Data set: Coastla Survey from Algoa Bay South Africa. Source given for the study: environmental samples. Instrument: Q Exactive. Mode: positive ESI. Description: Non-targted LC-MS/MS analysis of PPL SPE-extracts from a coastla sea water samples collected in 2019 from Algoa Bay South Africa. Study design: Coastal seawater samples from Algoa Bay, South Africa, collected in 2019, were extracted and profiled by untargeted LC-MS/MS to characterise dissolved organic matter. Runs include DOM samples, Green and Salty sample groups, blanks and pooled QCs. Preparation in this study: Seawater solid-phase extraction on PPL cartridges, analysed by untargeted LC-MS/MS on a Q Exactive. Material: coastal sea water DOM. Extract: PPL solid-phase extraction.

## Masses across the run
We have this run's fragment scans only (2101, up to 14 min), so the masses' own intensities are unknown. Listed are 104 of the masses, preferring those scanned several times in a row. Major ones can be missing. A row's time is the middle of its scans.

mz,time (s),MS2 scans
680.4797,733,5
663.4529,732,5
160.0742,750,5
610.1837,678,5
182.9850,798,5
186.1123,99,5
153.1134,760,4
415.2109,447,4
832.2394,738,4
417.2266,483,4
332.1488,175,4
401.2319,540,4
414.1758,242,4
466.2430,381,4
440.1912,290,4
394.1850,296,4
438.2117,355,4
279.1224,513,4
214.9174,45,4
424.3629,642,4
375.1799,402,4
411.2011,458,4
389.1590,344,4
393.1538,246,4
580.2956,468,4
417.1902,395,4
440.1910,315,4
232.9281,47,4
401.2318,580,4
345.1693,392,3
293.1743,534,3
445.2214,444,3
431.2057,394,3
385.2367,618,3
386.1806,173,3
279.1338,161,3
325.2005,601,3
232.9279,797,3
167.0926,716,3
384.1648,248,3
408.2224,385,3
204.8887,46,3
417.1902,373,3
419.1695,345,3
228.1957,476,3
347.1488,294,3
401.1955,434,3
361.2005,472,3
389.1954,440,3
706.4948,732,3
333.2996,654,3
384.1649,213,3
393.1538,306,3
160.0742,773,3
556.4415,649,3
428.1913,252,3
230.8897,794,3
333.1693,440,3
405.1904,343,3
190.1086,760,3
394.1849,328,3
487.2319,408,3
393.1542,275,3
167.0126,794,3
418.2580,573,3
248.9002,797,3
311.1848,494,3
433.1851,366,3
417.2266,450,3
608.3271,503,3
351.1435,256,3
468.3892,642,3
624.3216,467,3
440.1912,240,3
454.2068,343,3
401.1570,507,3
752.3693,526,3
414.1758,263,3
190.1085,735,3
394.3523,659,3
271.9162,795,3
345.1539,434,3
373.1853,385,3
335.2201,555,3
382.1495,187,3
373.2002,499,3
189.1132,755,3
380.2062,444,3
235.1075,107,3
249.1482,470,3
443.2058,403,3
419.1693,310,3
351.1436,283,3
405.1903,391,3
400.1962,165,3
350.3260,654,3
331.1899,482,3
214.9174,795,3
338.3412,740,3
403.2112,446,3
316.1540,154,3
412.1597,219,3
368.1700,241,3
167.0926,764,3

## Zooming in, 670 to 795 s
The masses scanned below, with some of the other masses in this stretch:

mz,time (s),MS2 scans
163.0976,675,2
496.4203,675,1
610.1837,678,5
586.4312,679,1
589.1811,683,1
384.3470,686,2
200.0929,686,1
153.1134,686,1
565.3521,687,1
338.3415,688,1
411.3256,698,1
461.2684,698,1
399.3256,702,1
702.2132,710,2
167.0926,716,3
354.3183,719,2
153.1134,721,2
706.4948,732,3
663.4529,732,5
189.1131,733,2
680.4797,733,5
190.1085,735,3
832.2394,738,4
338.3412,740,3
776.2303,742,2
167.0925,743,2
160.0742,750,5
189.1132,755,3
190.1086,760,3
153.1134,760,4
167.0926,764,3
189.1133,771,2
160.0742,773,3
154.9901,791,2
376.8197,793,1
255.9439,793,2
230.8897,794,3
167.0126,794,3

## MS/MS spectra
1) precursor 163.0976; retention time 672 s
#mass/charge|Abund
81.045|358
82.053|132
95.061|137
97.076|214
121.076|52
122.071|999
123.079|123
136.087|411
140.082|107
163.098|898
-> Ion formula C8H11N4+; adduct and structure open.
Assigned peaks: 81.045: C4H5N2+ (loss of C4H6N2); 95.061: C5H7N2+ (loss of C3H4N2); 97.076: C5H9N2+ (loss of C3H2N2); 121.076: C7H9N2+ (loss of CH2N2); 122.071: C6H8N3+ (loss of C2H3N); 123.079: C6H9N3+•; 136.087: C7H10N3+ (loss of HCN); 163.098: precursor

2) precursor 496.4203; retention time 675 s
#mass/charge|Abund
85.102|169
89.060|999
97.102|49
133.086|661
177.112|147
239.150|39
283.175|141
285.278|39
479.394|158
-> Ion C26H58NO7+, likely [M+NH4]+ of C26H54O7; structure open.
Possible structures for C26H54O7 [M+NH4]+ (probability): 3,6,9,12,15,18-Hexaoxadotriacontan-1-ol, CCCCCCCCCCCCCCOCCOCCOCCOCCOCCOCCO, p=0.58; not listed, p=0.42
Assigned peaks: 85.102: C6H13+; 97.102: C7H13+; 283.175: C12H27O7+; 479.394: C26H55O7+ (loss of NH3)

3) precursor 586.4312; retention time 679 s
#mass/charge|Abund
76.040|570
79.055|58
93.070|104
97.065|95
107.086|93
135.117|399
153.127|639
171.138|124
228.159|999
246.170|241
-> Tentative composition C32H60NO8+.
Assigned peaks: 76.040: C2H6NO2+; 79.055: C6H7+; 93.070: C7H9+; 97.065: C6H9O+; 107.086: C8H11+; 135.117: C10H15+; 153.127: C10H17O+; 171.138: C10H19O2+; 228.159: C12H22NO3+; 246.170: C12H24NO4+

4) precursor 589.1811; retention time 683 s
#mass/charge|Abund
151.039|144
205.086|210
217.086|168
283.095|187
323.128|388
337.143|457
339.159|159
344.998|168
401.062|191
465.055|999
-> By mass alone: 151.039 C8H7O3+. No confident formula. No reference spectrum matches.

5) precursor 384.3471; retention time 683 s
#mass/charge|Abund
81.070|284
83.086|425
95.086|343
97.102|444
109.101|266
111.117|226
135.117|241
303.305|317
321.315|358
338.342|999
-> Ion C23H46NO3+, likely [M+H]+ of C23H45NO3; structure open.
Possible structures for C23H45NO3 [M+H]+ (probability): 23-amino-23-oxotricosanoic acid, NC(=O)CCCCCCCCCCCCCCCCCCCCCC(=O)O, p=0.14; not listed, p=0.86
Assigned peaks: 81.070: C6H9+; 83.086: C6H11+; 95.086: C7H11+; 97.102: C7H13+; 109.101: C8H13+; 111.117: C8H15+; 135.117: C10H15+; 303.305: C22H39+; 321.315: C22H41O+ (loss of CH5NO2); 338.342: C22H44NO+ (loss of CH2O2)

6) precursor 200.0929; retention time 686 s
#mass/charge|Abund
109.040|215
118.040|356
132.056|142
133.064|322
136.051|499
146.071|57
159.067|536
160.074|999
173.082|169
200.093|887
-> Ion formula C10H10N5+; adduct and structure open.
Assigned peaks: 118.040: C6H4N3+ (loss of C4H6N2); 132.056: C7H6N3+ (loss of C3H4N2); 133.064: C7H7N3+•; 146.071: C8H8N3+ (loss of C2H2N2); 159.067: C8H7N4+ (loss of C2H3N); 160.074: C8H8N4+•; 173.082: C9H9N4+ (loss of HCN); 200.093: precursor

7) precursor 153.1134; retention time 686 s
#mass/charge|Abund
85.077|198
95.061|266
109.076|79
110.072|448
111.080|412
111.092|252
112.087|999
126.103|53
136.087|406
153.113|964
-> Ion formula C7H13N4+; adduct and structure open.
Assigned peaks: 85.077: C4H9N2+ (loss of C3H4N2); 95.061: C5H7N2+ (loss of C2H6N2); 109.076: C6H9N2+ (loss of CH4N2); 110.072: C5H8N3+ (loss of C2H5N); 111.092: C6H11N2+ (loss of CH2N2); 112.087: C5H10N3+ (loss of C2H3N); 126.103: C6H12N3+ (loss of HCN); 136.087: C7H10N3+ (loss of NH3); 153.113: precursor

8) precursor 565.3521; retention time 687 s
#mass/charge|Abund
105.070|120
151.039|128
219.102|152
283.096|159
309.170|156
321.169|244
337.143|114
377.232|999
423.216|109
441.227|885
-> Tentative composition C35H49O6+.
Assigned peaks: 105.070: C8H9+; 151.039: C8H7O3+; 219.102: C13H15O3+; 283.096: C17H15O4+; 309.170: C17H25O5+; 321.169: C18H25O5+; 337.143: C21H21O4+; 377.232: C22H33O5+; 423.216: C26H31O5+; 441.227: C26H33O6+

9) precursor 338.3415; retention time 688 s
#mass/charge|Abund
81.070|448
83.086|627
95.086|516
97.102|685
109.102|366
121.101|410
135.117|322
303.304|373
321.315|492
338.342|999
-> Ion formula C22H44NO+; adduct and structure open.
Assigned peaks: 81.070: C6H9+; 83.086: C6H11+; 95.086: C7H11+; 97.102: C7H13+; 109.102: C8H13+; 121.101: C9H13+; 135.117: C10H15+; 321.315: C22H41O+ (loss of NH3); 338.342: precursor

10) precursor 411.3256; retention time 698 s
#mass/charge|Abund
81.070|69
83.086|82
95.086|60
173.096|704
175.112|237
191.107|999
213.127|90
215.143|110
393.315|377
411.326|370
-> Ion formula C28H43O2+; adduct and structure open.
Assigned peaks: 81.070: C6H9+; 83.086: C6H11+; 95.086: C7H11+; 173.096: C12H13O+; 175.112: C12H15O+; 191.107: C12H15O2+; 215.143: C15H19O+; 393.315: C28H41O+ (loss of H2O); 411.326: precursor

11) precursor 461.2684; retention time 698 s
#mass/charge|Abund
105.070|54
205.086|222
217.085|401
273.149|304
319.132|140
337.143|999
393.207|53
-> Ion formula C30H37O4+; adduct and structure open.
Assigned peaks: 105.070: C8H9+; 205.086: C12H13O3+; 217.085: C13H13O3+; 273.149: C17H21O3+; 319.132: C21H19O3+; 337.143: C21H21O4+; 393.207: C25H29O4+ (loss of C5H8)

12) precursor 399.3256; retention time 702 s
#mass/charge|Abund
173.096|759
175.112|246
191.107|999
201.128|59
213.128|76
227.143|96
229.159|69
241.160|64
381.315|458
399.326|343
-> Ion C27H43O2+, likely [M+H]+ of C27H42O2; structure open.
Possible structures for C27H42O2 [M+H]+ (probability): CC(C)CCCC(C)C1CCC2C3=C(CCC21C)C1(C)CCC(O)CC1=CC3=O, p=0.44; CC1=C(C=CC2=CCCC3(C)C2CCC3C(C)CCCC(C)C)CC(O)CC1=O, p=0.06; not listed, p=0.50
Assigned peaks: 173.096: C12H13O+; 175.112: C12H15O+; 191.107: C12H15O2+; 201.128: C14H17O+; 213.128: C15H17O+; 227.143: C16H19O+; 229.159: C16H21O+; 241.160: C17H21O+; 381.315: C27H41O+ (loss of H2O); 399.326: precursor

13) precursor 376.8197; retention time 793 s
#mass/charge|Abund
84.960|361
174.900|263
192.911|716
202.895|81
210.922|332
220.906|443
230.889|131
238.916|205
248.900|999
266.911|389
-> Likely inorganic or metal-containing ion.

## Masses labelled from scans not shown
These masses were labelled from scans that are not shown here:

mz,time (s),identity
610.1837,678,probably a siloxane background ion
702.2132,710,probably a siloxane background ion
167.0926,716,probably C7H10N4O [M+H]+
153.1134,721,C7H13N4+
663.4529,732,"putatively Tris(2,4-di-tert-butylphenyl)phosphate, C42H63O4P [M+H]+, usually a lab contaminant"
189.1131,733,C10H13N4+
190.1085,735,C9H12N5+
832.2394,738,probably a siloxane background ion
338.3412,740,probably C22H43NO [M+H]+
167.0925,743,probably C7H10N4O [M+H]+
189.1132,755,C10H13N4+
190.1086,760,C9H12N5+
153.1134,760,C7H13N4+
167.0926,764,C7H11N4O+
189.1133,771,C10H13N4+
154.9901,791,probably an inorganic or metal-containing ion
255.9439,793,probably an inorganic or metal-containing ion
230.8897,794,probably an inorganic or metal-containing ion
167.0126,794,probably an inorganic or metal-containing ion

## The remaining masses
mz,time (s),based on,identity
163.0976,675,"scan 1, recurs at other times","C8H11N4+ (perhaps background, or a peak's tail)"
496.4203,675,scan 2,"probably C26H54O7 [M+NH4]+, in a PEG-type series, so probably a contaminant"
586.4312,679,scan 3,tentatively C32H60NO8+
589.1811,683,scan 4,unknown
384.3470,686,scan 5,probably C23H45NO3 [M+H]+
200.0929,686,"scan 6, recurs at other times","C10H10N5+ (perhaps background, or a peak's tail)"
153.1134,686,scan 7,C7H13N4+
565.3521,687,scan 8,tentatively C35H49O6+
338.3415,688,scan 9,C22H44NO+
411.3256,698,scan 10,C28H43O2+
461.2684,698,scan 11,C30H37O4+
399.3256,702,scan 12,probably C27H42O2 [M+H]+
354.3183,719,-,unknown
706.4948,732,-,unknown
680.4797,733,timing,"probably [M+NH4]+ of the molecule that gives 663.4529 (putatively Tris(2,4-di-tert-butylphenyl)phosphate), usually a lab contaminant"
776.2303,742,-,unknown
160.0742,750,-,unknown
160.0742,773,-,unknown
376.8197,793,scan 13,probably an inorganic or metal-containing ion

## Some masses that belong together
- At 732 s, 2 masses probably come from one molecule, putatively Tris(2,4-di-tert-butylphenyl)phosphate (C42H63O4P), usually a lab contaminant: 663.4529 [M+H]+ and 680.4797 [M+NH4]+.